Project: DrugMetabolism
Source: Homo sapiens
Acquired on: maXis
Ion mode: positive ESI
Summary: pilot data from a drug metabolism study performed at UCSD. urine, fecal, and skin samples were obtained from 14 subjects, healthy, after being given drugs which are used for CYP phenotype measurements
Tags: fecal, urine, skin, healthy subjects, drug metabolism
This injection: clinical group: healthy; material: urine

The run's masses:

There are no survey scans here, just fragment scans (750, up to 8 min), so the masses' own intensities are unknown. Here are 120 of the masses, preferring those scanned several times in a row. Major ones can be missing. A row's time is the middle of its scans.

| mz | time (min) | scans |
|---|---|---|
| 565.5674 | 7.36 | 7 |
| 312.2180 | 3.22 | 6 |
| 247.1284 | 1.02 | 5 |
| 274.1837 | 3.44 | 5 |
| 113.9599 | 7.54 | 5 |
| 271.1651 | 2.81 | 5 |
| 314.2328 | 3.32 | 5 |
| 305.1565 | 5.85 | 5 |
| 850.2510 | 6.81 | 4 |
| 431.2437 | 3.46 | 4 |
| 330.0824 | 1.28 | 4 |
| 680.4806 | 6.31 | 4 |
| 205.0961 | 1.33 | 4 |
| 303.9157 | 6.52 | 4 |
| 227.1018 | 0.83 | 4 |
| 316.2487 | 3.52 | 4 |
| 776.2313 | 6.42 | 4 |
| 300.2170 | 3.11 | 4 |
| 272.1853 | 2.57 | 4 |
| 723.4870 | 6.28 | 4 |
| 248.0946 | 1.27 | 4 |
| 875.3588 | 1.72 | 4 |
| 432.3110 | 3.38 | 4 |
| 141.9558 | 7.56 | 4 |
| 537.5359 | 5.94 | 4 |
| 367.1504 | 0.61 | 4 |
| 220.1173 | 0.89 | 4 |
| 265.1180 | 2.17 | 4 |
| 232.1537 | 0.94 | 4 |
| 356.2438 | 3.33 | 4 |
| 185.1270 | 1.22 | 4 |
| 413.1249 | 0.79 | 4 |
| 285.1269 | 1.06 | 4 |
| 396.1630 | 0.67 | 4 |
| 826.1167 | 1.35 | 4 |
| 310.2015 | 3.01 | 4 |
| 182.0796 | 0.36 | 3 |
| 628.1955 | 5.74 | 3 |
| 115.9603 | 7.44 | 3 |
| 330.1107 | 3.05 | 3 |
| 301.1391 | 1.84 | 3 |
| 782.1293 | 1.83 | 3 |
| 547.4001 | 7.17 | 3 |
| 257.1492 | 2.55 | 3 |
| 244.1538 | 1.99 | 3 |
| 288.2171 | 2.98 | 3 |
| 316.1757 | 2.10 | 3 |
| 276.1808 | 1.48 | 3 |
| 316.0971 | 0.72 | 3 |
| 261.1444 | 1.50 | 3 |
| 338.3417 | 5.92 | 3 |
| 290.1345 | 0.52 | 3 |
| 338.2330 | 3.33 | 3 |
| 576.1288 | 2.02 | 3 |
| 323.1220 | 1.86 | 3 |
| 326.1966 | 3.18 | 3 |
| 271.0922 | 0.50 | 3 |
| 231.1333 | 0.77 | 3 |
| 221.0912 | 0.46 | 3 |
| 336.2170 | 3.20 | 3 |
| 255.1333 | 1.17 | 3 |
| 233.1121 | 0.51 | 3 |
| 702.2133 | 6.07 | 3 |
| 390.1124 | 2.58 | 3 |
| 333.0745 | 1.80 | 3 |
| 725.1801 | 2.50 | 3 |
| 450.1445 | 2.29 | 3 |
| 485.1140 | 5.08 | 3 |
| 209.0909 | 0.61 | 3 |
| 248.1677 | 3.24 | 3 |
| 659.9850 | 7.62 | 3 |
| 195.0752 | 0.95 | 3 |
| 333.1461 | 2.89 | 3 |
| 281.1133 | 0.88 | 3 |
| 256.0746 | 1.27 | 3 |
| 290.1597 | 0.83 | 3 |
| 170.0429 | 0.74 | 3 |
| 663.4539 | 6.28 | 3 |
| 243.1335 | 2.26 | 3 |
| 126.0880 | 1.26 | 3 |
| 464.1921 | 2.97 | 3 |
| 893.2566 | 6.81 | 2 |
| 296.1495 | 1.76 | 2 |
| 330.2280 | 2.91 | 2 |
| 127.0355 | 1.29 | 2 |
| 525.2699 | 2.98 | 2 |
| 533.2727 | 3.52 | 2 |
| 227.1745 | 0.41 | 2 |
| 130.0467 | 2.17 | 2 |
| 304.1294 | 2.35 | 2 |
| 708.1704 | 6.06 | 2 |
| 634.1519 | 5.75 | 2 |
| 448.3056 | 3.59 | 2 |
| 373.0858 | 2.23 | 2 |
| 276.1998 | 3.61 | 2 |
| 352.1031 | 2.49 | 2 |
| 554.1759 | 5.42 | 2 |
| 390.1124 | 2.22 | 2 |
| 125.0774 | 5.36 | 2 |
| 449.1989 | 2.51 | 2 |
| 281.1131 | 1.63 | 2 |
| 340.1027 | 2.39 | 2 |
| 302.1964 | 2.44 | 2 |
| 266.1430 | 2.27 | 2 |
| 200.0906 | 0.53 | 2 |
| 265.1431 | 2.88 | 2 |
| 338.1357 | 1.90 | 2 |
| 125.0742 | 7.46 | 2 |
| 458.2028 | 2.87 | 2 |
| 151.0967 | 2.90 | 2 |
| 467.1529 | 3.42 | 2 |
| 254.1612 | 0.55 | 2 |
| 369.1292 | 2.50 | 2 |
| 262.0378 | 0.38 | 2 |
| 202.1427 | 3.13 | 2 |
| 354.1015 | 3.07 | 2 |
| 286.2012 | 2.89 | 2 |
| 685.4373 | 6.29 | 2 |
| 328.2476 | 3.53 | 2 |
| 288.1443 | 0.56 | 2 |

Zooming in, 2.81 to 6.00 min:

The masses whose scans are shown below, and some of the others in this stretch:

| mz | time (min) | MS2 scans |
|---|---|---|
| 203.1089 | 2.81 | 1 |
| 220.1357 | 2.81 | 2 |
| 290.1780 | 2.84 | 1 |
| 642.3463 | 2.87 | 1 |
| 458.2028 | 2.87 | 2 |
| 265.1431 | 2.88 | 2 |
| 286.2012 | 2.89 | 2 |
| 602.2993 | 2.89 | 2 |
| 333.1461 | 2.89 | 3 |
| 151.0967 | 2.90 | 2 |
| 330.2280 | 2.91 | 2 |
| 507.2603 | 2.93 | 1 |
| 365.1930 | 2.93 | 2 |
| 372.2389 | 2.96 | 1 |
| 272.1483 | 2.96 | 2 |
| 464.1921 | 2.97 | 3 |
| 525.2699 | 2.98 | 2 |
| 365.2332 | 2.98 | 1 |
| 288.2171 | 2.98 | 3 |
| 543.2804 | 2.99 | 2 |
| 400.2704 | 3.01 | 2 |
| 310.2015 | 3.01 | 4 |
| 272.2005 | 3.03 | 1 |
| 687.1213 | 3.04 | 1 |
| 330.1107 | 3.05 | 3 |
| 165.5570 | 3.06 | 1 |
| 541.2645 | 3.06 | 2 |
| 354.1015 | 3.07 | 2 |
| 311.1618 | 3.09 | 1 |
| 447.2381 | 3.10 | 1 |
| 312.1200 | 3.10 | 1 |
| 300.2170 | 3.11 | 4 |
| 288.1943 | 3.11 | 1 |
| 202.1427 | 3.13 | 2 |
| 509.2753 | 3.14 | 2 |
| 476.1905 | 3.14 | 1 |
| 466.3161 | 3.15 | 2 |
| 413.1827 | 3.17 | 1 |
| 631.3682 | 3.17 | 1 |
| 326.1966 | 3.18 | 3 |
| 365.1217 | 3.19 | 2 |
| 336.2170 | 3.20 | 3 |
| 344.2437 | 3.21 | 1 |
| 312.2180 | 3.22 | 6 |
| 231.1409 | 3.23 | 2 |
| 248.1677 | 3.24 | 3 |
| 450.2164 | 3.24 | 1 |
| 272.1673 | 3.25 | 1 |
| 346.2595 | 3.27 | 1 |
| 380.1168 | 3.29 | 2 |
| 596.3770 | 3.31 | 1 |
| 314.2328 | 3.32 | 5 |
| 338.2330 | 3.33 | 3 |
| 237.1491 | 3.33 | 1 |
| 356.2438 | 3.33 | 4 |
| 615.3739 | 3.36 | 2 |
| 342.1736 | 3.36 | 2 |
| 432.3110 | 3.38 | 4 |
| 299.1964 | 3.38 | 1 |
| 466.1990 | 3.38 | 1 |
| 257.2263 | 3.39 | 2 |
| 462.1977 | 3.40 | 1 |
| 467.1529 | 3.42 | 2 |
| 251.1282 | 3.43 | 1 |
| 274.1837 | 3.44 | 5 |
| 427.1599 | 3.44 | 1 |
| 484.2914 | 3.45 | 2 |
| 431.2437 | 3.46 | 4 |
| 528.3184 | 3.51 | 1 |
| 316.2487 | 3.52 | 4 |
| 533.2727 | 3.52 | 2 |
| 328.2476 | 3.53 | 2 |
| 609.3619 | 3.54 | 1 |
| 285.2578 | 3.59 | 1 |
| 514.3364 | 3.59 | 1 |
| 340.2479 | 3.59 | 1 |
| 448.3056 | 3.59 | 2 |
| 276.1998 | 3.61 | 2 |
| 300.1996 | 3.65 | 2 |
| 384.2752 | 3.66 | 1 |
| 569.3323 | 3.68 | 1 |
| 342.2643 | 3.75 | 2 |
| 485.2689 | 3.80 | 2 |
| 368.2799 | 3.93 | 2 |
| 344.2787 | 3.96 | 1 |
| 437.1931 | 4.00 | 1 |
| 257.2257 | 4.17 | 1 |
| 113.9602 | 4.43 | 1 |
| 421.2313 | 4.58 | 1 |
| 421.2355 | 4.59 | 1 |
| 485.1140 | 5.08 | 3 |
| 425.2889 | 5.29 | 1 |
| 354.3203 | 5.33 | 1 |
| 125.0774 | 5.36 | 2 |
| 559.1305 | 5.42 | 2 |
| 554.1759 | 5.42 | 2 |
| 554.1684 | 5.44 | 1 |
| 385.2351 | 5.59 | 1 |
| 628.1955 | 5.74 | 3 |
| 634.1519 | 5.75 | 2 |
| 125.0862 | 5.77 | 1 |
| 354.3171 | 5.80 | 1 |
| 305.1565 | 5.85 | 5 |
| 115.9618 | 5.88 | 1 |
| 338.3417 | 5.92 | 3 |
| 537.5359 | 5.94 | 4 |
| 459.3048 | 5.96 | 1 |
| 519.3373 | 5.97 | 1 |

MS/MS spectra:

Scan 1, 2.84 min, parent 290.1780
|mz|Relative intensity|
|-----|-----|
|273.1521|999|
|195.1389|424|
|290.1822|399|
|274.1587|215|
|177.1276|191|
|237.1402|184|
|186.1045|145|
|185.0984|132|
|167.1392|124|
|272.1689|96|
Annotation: Neutral losses: NH3 to 273.1521. Ranked ion formulas (unconfirmed): C14H28NO3S+ 0.72. Top candidate: [M+H]+ of C14H27NO3S. Assuming C14H28NO3S+: assigned ions: 273.1521 C14H25O3S+, 272.1689 C14H26NO2S+, 195.1389 C12H19O2+, 185.0984 C10H17OS+, 177.1276 C12H17O+.

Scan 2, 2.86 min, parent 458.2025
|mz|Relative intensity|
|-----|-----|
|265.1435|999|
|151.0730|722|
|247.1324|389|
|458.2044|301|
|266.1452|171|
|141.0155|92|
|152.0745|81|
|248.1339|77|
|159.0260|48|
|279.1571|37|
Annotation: Likely formula C21H28O10 ([M+NH4]+, ion C21H32NO10+). (p = 0.96). Class: Organooxygen compounds.
Possible structures for C21H28O10 [M+NH4]+ (probability):
- gamma-CEHC glucuronide, Cc1c(OC2OC(C(=O)O)C(O)C(O)C2O)cc2c(c1C)OC(C)(CCC(=O)O)CC2, p=45%
- none of these, p=55%
Fragment ions:
- m/z 151.0730 C9H11O2+
- m/z 247.1324 C15H19O3+
- m/z 265.1435 C15H21O4+ (C6H11NO6 lost)
- m/z 458.2044 C21H32NO10+ (precursor)

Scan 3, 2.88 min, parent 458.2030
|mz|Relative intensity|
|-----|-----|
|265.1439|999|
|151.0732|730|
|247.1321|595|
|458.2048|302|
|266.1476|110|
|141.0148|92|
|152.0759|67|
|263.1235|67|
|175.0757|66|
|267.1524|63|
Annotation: Likely formula C21H28O10 ([M+NH4]+, ion C21H32NO10+). (p = 0.95). Class: Organooxygen compounds.
Possible structures for C21H28O10 [M+NH4]+ (probability):
- gamma-CEHC glucuronide, Cc1c(OC2OC(C(=O)O)C(O)C(O)C2O)cc2c(c1C)OC(C)(CCC(=O)O)CC2, p=45%
- none of these, p=55%
Fragment ions:
- m/z 151.0732 C9H11O2+
- m/z 175.0757 C11H11O2+
- m/z 247.1321 C15H19O3+
- m/z 265.1439 C15H21O4+ (C6H11NO6 lost)
- m/z 458.2048 C21H32NO10+ (precursor)

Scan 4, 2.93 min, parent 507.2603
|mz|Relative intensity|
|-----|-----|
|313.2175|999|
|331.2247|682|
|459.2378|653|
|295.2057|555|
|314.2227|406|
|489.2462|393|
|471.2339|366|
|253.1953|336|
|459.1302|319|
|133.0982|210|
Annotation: Tentative composition C27H39O9+. (p = 0.78).
Fragment ions:
- m/z 253.1953 C19H25+
- m/z 295.2057 C21H27O+
- m/z 313.2175 C21H29O2+ (C6H10O7 lost)
- m/z 331.2247 C21H31O3+ (C6H8O6 lost)
- m/z 459.2378 C26H35O7+ (CH4O2 lost)
- m/z 471.2339 C27H35O7+ (2 H2O lost)
- m/z 489.2462 C27H37O8+ (H2O lost)

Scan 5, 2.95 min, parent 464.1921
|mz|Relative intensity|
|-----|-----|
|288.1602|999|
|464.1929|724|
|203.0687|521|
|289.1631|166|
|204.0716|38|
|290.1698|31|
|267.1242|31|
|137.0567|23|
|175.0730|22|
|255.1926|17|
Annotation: Likely formula C23H29NO9 ([M+H]+, ion C23H30NO9+). (p = 0.96).
Possible structures for C23H29NO9 [M+H]+ (probability):
- COc1cc(C=CC=CC(=O)N2CCCCC2)ccc1OC1OC(C(=O)O)C(O)C(O)C1O (in silico), p=20%
- none of these, p=80%
Fragment ions:
- m/z 203.0687 C12H11O3+
- m/z 288.1602 C17H22NO3+ (C6H8O6 lost)
- m/z 464.1929 C23H30NO9+ (precursor)

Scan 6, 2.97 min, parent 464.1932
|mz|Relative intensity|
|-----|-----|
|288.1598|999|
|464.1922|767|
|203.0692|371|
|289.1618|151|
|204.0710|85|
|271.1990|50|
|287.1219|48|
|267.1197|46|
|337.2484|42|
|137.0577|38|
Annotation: Likely formula C23H29NO9 ([M+H]+, ion C23H30NO9+). (p = 0.93). Class: Organooxygen compounds.
Possible structures for C23H29NO9 [M+H]+ (probability):
- COc1cc(C=CC=CC(=O)N2CCCCC2)ccc1OC1OC(C(=O)O)C(O)C(O)C1O (in silico), p=20%
- none of these, p=80%
Fragment ions:
- m/z 203.0692 C12H11O3+
- m/z 267.1197 C14H19O5+ (C9H11NO4 lost)
- m/z 288.1598 C17H22NO3+ (C6H8O6 lost)
- m/z 464.1922 C23H30NO9+ (precursor)

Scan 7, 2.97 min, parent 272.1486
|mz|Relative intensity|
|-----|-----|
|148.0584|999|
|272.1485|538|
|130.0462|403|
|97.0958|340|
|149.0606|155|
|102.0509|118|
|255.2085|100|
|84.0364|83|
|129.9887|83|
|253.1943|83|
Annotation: Tentative composition C13H22NO5+.

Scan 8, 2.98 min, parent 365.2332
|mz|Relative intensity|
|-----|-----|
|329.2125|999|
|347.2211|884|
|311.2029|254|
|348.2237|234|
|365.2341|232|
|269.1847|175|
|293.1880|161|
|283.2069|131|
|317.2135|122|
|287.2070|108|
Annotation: Likely formula C21H32O5 ([M+H]+, ion C21H33O5+). (p = 0.93). Class: Steroids and steroid derivatives.
Possible structures for C21H32O5 [M+H]+ (probability):
- Tetrahydrocortisone, CC12CCC(O)CC1CCC1C2C(=O)CC2(C)C1CCC2(O)C(=O)CO, p=46%
- 18-Hydroxy-11-dehydrotetrahydrocorticosterone, CC12CCC(O)CC1CCC1C2C(=O)CC2(CO)C(C(=O)CO)CCC12, p=7%
- none of these, p=47%
Fragment ions:
- m/z 283.2069 C20H27O+
- m/z 293.1880 C21H25O+
- m/z 329.2125 C21H29O3+ (2 H2O lost)
- m/z 347.2211 C21H31O4+ (H2O lost)
- m/z 365.2341 C21H33O5+ (precursor)

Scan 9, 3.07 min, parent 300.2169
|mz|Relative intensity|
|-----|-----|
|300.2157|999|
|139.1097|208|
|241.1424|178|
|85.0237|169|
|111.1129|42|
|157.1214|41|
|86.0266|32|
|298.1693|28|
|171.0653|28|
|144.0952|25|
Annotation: Ion formula C16H30NO4+; adduct and structure open. (p = 0.96). Class: Fatty Acyls.
Fragment ions:
- m/z 139.1097 C9H15O+ (C7H15NO3 lost)
- m/z 157.1214 C9H17O2+ (C7H13NO2 lost)
- m/z 171.0653 C8H11O4+ (C8H19N lost)
- m/z 241.1424 C13H21O4+ (C3H9N lost)
- m/z 300.2157 C16H30NO4+ (precursor)

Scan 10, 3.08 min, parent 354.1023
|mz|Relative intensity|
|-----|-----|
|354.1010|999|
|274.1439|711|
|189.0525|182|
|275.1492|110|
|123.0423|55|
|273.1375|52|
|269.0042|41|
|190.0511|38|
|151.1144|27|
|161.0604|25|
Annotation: Likely formula C16H19NO6S ([M+H]+, ion C16H20NO6S+). (p = 0.93).
Possible structures for C16H19NO6S [M+H]+ (probability):
- O=C(C=CC=Cc1ccc(OS(=O)(=O)O)c(O)c1)N1CCCCC1 (in silico), p=8%
- O=C(C=CC=Cc1ccc(O)c(OS(=O)(=O)O)c1)N1CCCCC1 (in silico), p=7%
- none of these, p=85%
Fragment ions:
- m/z 123.0423 C7H7O2+
- m/z 189.0525 C11H9O3+ (C5H11NO3S lost)
- m/z 190.0511 C7H12NO3S+ (C9H8O3 lost)
- m/z 274.1439 C16H20NO3+ (SO3 lost)
- m/z 354.1010 C16H20NO6S+ (precursor)

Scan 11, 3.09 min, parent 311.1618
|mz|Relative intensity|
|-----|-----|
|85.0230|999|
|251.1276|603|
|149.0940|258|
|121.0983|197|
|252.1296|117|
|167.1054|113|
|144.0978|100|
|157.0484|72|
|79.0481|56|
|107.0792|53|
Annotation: Tentative composition C20H23O3+. This scan alone may not settle the call.

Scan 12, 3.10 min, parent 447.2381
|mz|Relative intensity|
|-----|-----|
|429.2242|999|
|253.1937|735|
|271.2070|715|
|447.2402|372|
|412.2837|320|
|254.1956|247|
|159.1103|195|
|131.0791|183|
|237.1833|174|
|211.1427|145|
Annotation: Tentative composition C25H35O7+. (p = 0.82).
Fragment ions:
- m/z 237.1833 C15H25O2+
- m/z 253.1937 C19H25+ (C6H10O7 lost)
- m/z 271.2070 C19H27O+ (C6H8O6 lost)
- m/z 429.2242 C25H33O6+ (H2O lost)
- m/z 447.2402 C25H35O7+ (precursor)

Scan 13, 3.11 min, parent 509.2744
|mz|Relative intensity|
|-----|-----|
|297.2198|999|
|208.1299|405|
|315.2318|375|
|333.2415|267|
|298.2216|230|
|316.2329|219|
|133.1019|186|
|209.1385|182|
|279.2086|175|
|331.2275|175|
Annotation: Tentative composition C27H41O9+. (p = 0.56).
Fragment ions:
- m/z 133.1019 C10H13+
- m/z 209.1385 C9H21O5+
- m/z 279.2086 C21H27+
- m/z 297.2198 C21H29O+
- m/z 315.2318 C21H31O2+ (C6H10O7 lost)
- m/z 331.2275 C21H31O3+ (C6H10O6 lost)
- m/z 333.2415 C21H33O3+ (C6H8O6 lost)

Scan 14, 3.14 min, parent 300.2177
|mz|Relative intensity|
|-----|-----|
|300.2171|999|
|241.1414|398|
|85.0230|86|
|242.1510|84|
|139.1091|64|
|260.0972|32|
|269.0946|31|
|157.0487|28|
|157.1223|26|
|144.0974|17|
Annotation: Ion formula C16H30NO4+; adduct and structure open. (p = 0.97). Class: Fatty Acyls.
Fragment ions:
- m/z 157.0487 C7H9O4+ (C9H21N lost)
- m/z 157.1223 C9H17O2+ (C7H13NO2 lost)
- m/z 241.1414 C13H21O4+ (C3H9N lost)
- m/z 300.2171 C16H30NO4+ (precursor)

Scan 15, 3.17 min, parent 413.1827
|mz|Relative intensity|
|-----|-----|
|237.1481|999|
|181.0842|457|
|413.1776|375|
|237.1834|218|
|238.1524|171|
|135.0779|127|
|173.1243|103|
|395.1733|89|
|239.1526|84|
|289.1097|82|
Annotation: Neutral losses: C6H8O6 to 237.1481. Ranked ion formulas (unconfirmed): C21H25N4O5+ 0.20.

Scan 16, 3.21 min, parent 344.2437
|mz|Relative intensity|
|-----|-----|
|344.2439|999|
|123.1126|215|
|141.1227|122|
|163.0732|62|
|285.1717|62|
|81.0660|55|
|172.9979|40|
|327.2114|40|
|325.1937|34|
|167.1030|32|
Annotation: Tentative composition C18H34NO5+. This ion alone may not settle the call.

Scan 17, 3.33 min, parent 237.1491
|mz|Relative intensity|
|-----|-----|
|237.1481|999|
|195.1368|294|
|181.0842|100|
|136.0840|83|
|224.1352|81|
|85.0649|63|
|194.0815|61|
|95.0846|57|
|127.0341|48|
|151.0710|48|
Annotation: Tentative composition C14H21O3+. (p = 0.74).
Fragment ions:
- m/z 85.0649 C5H9O+ (C9H12O2 lost)
- m/z 95.0846 C7H11+ (C7H10O3 lost)
- m/z 181.0842 C10H13O3+ (C4H8 lost)
- m/z 195.1368 C12H19O2+ (C2H2O lost)
- m/z 237.1481 C14H21O3+ (precursor)

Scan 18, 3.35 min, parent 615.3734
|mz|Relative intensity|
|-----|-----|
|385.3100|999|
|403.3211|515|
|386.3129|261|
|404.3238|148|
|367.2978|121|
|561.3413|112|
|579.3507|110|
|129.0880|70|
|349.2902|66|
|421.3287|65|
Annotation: Likely formula C32H54O11 ([M+H]+, ion C32H55O11+). (p = 0.96). Class: Steroids and steroid derivatives.
Fragment ions:
- m/z 349.2902 C19H41O5+
- m/z 385.3100 C26H41O2+
- m/z 403.3211 C26H43O3+
- m/z 421.3287 C26H45O4+ (C6H10O7 lost)
- m/z 561.3413 C32H49O8+ (3 H2O lost)
- m/z 579.3507 C32H51O9+ (2 H2O lost)

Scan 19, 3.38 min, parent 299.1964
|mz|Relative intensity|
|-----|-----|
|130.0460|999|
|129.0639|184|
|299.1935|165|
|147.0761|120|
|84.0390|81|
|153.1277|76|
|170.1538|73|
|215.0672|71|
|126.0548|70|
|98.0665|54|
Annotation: Likely formula C15H26N2O4 ([M+H]+, ion C15H27N2O4+). Some main peaks are unassigned, so the spectrum may be mixed.

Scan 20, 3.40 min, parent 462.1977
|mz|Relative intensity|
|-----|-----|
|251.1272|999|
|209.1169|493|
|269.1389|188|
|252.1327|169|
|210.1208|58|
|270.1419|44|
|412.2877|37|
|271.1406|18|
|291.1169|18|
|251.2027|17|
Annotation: Likely formula C20H28O11 ([M+NH4]+, ion C20H32NO11+). (p = 0.96).
Fragment ions:
- m/z 209.1169 C12H17O3+
- m/z 251.1272 C14H19O4+
- m/z 269.1389 C14H21O5+ (C6H11NO6 lost)

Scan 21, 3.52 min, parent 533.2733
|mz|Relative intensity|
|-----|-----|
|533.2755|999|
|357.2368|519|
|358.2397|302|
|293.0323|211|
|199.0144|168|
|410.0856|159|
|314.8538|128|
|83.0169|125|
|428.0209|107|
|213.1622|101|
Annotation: Tentative composition C27H42NaO9+. This scan alone may not settle the call.

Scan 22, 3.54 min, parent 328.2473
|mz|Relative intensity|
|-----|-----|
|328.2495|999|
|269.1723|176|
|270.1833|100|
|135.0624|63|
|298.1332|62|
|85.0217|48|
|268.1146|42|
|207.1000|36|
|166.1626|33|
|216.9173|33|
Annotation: Ion formula C18H34NO4+; adduct and structure open. This scan alone may not settle the call.

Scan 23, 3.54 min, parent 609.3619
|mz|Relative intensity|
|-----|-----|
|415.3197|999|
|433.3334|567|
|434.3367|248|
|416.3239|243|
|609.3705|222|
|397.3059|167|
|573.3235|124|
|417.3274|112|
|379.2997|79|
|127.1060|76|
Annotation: Tentative composition C33H53O10+. (p = 0.53).
Fragment ions:
- m/z 397.3059 C27H41O2+
- m/z 415.3197 C27H43O3+ (C6H10O7 lost)
- m/z 433.3334 C27H45O4+ (C6H8O6 lost)

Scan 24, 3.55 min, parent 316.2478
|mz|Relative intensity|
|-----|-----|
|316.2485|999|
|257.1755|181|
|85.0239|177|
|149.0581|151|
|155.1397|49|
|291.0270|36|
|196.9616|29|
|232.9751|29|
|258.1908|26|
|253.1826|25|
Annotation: Ion formula C17H34NO4+; adduct and structure open.

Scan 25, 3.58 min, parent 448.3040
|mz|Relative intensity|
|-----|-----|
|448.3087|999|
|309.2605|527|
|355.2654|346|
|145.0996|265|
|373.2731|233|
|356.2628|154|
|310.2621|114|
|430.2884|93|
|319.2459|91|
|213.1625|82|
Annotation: Ion formula C26H42NO5+; adduct and structure open.

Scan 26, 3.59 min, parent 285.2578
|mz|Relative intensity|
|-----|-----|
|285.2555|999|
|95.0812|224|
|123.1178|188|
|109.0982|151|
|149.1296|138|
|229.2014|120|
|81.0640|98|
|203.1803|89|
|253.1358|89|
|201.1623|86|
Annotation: Tentative composition C21H33+. This scan alone may not settle the call.

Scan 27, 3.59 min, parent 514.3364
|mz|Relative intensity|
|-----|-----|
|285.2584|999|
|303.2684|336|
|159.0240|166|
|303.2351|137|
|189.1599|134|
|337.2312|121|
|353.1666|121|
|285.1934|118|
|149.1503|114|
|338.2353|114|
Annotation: Likely formula C27H44O8 ([M+NH4]+, ion C27H48NO8+). (p = 0.70).
Possible structures for C27H44O8 [M+NH4]+ (probability):
- Pregnanediol glucuronide, CC(O)C1CCC2C3CCC4CC(OC5OC(C(=O)O)C(O)C(O)C5O)CCC4(C)C3CCC12C, p=46%
- CC1CC2CC(OC3OC(C(=O)O)C(O)C(O)C3O)CCC2(C)C2CCC3(C)C(CCC3(C)O)C12, p=11%
- none of these, p=43%
Fragment ions:
- m/z 285.2584 C21H33+
- m/z 303.2684 C21H35O+

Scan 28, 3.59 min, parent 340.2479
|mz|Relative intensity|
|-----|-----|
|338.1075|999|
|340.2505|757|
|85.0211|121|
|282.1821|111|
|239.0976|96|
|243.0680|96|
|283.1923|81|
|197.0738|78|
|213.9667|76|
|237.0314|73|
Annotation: Tentative composition C19H34NO4+. This scan alone may not settle the call. Some main peaks are unassigned, so the spectrum may be mixed.

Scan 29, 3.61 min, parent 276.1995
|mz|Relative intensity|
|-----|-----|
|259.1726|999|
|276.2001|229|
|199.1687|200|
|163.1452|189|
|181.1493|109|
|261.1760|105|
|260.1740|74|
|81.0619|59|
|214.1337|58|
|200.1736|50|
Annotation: Neutral losses: NH3 to 259.1726. Ranked ion formulas (unconfirmed): C14H30NO2S+ 0.14.

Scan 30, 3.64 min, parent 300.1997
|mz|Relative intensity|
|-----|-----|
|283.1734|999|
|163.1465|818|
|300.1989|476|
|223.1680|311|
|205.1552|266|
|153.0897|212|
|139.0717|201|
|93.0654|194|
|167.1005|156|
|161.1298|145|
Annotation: Neutral losses: NH3 to 283.1734.

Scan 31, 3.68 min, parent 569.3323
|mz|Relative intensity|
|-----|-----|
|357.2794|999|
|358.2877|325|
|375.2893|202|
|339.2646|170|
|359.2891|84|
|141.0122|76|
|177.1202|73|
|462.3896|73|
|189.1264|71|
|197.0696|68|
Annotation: Tentatively CC(CCC(=O)O)C1CCC2C3C(O)CC4CC(OC5OC(C(=O)O)C(O)C(O)C5O)CCC4(C)C3CCC12C or a related isomer (C30H48O10, [M+H]+). (p = 0.55).
Fragment ions:
- m/z 189.1264 C13H17O+
- m/z 339.2646 C24H35O+
- m/z 357.2794 C24H37O2+
- m/z 375.2893 C24H39O3+ (C6H10O7 lost)

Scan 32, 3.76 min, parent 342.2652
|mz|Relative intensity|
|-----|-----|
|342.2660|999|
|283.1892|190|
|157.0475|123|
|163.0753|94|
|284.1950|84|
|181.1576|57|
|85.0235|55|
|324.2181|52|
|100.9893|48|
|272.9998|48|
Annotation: Tentative composition C19H36NO4+. (p = 0.59).
Fragment ions:
- m/z 157.0475 C7H9O4+ (C12H27N lost)
- m/z 163.0753 C10H11O2+
- m/z 181.1576 C12H21O+ (C7H15NO3 lost)
- m/z 283.1892 C16H27O4+ (C3H9N lost)
- m/z 342.2660 C19H36NO4+ (precursor)

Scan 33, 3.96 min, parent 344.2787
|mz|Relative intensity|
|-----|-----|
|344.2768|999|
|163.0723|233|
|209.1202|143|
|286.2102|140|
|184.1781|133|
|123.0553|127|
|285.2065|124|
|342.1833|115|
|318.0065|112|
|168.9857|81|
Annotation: Tentative composition C19H38NO4+.

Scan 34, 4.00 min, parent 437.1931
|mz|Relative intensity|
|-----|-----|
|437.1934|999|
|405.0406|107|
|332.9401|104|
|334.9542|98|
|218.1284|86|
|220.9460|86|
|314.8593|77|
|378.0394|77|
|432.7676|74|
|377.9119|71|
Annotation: Tentative composition C24H30NaO6+. This ion alone may not settle the call.

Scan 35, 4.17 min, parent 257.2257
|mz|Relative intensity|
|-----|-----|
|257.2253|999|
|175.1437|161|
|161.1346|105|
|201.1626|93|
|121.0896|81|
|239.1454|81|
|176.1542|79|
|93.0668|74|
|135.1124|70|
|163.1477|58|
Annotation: Tentative composition C19H29+. This scan alone may not settle the call.

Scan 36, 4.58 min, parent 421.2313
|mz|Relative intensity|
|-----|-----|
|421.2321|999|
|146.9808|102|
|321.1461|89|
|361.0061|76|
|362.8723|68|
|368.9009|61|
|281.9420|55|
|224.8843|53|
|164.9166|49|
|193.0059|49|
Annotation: Tentatively Tri(butoxyethyl)phosphate, CCCCOCCOP(=O)(OCCOCCCC)OCCOCCCC (C18H39O7P, [M+Na]+).

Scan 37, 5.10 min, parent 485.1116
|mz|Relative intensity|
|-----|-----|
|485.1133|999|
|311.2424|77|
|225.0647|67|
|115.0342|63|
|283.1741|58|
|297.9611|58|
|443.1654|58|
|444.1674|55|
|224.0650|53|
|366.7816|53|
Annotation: Tentative composition C23H21F3N2NaO3S+. This ion alone may not settle the call. (p = 0.80)

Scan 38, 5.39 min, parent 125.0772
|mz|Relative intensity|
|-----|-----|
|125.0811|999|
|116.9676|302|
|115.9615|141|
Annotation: Likely inorganic or metal-containing ion. This scan alone may not settle the call. (p = 0.74)

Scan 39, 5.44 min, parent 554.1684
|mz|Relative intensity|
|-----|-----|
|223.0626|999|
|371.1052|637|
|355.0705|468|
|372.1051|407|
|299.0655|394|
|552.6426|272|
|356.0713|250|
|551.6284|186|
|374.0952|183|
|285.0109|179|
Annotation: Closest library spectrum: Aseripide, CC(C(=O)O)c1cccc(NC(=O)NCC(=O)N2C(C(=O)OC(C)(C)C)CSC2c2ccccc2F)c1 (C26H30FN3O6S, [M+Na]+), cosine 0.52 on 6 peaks; too weak to name it.

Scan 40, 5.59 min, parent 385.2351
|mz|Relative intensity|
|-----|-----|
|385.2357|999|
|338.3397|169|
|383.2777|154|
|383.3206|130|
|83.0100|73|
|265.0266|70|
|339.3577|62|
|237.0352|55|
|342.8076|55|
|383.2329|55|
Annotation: Ion formula C22H34NaO4+; adduct and structure open. This ion alone may not settle the call.

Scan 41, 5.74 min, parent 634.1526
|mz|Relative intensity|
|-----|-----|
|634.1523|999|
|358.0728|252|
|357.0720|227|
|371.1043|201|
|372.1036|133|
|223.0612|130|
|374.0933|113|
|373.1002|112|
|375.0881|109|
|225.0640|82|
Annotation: Tentative composition C27H30NaO16+. What was isolated is the M+1 isotope of that ion. (p = 0.55)

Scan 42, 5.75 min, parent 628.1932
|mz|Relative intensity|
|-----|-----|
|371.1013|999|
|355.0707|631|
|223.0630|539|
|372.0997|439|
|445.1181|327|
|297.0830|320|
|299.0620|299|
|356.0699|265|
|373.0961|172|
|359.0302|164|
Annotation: Likely siloxane background ion. (p = 0.95)

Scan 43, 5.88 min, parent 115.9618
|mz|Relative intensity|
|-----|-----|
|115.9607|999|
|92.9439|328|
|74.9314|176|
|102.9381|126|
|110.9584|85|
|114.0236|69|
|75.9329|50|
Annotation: Likely inorganic or metal-containing ion. (p = 0.80)

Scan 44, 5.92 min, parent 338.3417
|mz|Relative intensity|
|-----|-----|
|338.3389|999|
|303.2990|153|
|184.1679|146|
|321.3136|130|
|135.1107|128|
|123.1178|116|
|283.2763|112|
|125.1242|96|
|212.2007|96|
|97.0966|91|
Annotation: Tentative composition C22H44NO+.

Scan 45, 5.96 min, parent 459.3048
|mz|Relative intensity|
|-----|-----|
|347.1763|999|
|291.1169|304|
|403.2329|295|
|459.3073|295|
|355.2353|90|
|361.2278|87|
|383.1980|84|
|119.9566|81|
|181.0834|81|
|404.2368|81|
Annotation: Likely formula C28H43O3P ([M+H]+, ion C28H44O3P+). (p = 0.88). Class: Benzene and substituted derivatives. This scan alone may not settle the call.
Possible structures for C28H43O3P [M+H]+ (probability):
- bis(2,4-ditert-butylphenyl) hydrogen phosphite, CC(C)(C)c1ccc(OP(O)Oc2ccc(C(C)(C)C)cc2C(C)(C)C)c(C(C)(C)C)c1, p=48%
- bis(2,6-ditert-butylphenyl) hydrogen phosphite, CC(C)(C)c1cccc(C(C)(C)C)c1OP(O)Oc1c(C(C)(C)C)cccc1C(C)(C)C, p=3%
- none of these, p=49%
Fragment ions:
- m/z 347.1763 C20H28O3P+ (C8H16 lost)
- m/z 355.2353 C20H36O3P+ (C8H8 lost)

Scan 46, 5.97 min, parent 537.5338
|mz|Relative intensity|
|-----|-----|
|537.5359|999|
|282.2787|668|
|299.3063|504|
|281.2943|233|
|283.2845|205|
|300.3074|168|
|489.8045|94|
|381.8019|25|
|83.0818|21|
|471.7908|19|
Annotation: Tentatively N-[2-(hexadecanoylamino)ethyl]hexadecanamide, CCCCCCCCCCCCCCCC(=O)NCCNC(=O)CCCCCCCCCCCCCCC or a related isomer (C34H68N2O2, [M+H]+). (p = 0.62). Class: Fatty Acyls. This scan alone may not settle the call.
Fragment ions:
- m/z 281.2943 C18H37N2+
- m/z 282.2787 C18H36NO+
- m/z 299.3063 C18H39N2O+
- m/z 537.5359 C34H69N2O2+ (precursor)

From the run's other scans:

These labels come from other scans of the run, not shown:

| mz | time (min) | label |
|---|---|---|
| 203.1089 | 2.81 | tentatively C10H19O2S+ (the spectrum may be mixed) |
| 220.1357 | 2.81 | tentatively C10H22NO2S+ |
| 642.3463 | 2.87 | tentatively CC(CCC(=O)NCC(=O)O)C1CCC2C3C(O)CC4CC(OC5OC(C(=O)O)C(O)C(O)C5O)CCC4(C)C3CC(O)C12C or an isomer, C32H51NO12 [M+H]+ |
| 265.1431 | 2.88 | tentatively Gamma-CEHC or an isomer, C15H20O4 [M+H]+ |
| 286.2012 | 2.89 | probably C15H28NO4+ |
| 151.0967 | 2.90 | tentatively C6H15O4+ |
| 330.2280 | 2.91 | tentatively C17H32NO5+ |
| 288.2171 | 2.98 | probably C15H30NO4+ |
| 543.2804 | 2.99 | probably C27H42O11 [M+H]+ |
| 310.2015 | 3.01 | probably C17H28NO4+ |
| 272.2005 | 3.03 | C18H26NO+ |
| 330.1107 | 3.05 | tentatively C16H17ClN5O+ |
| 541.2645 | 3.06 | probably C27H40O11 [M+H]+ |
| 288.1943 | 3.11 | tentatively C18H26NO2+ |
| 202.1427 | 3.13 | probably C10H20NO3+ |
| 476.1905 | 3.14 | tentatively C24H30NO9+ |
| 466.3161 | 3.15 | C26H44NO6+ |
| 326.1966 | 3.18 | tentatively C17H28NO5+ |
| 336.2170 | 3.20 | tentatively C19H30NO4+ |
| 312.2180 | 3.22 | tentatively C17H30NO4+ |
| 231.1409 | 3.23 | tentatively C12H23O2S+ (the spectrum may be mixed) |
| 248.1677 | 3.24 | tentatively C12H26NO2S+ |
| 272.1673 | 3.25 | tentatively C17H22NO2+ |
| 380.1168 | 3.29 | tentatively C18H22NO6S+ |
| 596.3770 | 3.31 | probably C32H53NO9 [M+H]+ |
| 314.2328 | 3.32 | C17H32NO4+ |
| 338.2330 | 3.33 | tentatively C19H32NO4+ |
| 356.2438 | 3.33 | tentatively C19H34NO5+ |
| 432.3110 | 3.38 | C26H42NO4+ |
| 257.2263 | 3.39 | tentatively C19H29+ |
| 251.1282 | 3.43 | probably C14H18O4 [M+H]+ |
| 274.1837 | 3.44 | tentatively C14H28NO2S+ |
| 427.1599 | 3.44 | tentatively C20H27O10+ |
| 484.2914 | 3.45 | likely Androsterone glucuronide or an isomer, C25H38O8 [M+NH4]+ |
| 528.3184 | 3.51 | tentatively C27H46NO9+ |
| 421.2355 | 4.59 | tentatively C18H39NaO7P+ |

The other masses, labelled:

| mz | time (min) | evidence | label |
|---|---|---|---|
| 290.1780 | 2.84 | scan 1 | not assigned |
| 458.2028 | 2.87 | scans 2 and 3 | probably C21H28O10 [M+NH4]+ |
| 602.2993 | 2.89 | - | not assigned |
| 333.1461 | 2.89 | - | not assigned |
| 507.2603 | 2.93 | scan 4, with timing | probably [M+H-2H2O]+ of the molecule that gives 543.2804 (C27H42O11) |
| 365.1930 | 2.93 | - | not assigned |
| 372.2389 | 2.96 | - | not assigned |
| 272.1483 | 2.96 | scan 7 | tentatively C13H22NO5+ |
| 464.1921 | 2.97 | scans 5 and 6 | probably C23H29NO9 [M+H]+ |
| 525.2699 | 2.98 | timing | probably [M+H-H2O]+ of the molecule that gives 543.2804 (C27H42O11) |
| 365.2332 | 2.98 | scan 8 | probably C21H32O5 [M+H]+ |
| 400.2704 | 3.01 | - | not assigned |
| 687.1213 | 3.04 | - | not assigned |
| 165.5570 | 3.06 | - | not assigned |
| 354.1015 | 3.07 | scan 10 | probably C16H19NO6S [M+H]+ |
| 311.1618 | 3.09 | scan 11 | tentatively C20H23O3+ |
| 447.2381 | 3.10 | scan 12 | tentatively C25H35O7+ |
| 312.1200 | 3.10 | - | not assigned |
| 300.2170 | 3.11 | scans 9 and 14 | C16H30NO4+ |
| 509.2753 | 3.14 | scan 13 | tentatively C27H41O9+ |
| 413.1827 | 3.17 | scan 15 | not assigned |
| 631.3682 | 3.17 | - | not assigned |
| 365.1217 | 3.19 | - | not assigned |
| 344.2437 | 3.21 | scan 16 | tentatively C18H34NO5+ |
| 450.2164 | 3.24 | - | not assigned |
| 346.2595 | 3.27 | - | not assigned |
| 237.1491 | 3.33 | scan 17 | tentatively C14H21O3+ |
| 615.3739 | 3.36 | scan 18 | probably C32H54O11 [M+H]+ |
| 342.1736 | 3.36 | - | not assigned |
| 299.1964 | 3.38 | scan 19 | probably C15H26N2O4 [M+H]+ (the spectrum may be mixed) |
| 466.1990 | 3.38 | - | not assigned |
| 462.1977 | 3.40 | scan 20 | probably C20H28O11 [M+NH4]+ |
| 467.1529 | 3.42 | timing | probably [M+Na]+ of the molecule that gives 462.1977 (C20H28O11) |
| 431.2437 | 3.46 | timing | probably [M+H-2H2O]+ of the molecule that gives 484.2914 (likely Androsterone glucuronide or an isomer) |
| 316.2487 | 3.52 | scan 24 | probably C17H34NO4+ |
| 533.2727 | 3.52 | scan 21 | tentatively C27H42NaO9+ |
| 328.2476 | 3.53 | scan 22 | probably C18H34NO4+ |
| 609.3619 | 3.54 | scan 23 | tentatively C33H53O10+ |
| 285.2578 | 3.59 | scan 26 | tentatively C21H33+ |
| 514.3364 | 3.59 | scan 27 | probably C27H44O8 [M+NH4]+ |
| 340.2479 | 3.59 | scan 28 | tentatively C19H34NO4+ (the spectrum may be mixed) |
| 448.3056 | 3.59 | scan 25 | probably C26H42NO5+ |
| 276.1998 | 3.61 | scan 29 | not assigned |
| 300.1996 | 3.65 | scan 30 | not assigned |
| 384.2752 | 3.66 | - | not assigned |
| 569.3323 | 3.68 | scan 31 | tentatively CC(CCC(=O)O)C1CCC2C3C(O)CC4CC(OC5OC(C(=O)O)C(O)C(O)C5O)CCC4(C)C3CCC12C or an isomer, C30H48O10 [M+H]+ |
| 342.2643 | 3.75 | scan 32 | tentatively C19H36NO4+ |
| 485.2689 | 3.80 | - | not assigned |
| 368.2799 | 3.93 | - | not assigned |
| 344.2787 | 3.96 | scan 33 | tentatively C19H38NO4+ |
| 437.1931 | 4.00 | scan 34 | tentatively C24H30NaO6+ |
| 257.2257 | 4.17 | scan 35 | tentatively C19H29+ |
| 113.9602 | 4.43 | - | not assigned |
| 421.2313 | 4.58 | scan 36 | tentatively Tri(butoxyethyl)phosphate, C18H39O7P [M+Na]+, usually a lab contaminant |
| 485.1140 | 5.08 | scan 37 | tentatively C23H21F3N2NaO3S+ |
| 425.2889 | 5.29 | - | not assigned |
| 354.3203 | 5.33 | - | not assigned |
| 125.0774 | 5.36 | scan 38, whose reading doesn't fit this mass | not assigned |
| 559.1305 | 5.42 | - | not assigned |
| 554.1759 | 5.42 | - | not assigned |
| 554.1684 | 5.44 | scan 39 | not assigned |
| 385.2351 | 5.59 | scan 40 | probably C22H34NaO4+ |
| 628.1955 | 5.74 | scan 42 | probably a siloxane background ion |
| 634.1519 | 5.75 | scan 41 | perhaps an isotope peak of C27H30NaO16+ |
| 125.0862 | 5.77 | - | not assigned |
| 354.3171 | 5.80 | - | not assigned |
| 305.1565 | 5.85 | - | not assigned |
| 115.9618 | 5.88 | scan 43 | probably an inorganic or metal-containing ion |
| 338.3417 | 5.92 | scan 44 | tentatively C22H44NO+ |
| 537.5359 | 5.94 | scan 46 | tentatively N-[2-(hexadecanoylamino)ethyl]hexadecanamide or an isomer, C34H68N2O2 [M+H]+, usually a lab contaminant |
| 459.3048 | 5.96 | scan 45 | probably C28H43O3P [M+H]+ |
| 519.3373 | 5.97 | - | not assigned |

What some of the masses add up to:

- At 2.99 min, 3 masses probably come from one molecule, C27H42O11: 543.2804 [M+H]+, 525.2699 [M+H-H2O]+ and 507.2603 [M+H-2H2O]+.
- At 3.40 min, 2 masses probably come from one molecule, C20H28O11: 462.1977 [M+NH4]+ and 467.1529 [M+Na]+.
- At 3.45 min, 2 masses probably come from one molecule, likely Androsterone glucuronide or an isomer (C25H38O8): 484.2914 [M+NH4]+ and 431.2437 [M+H-2H2O]+.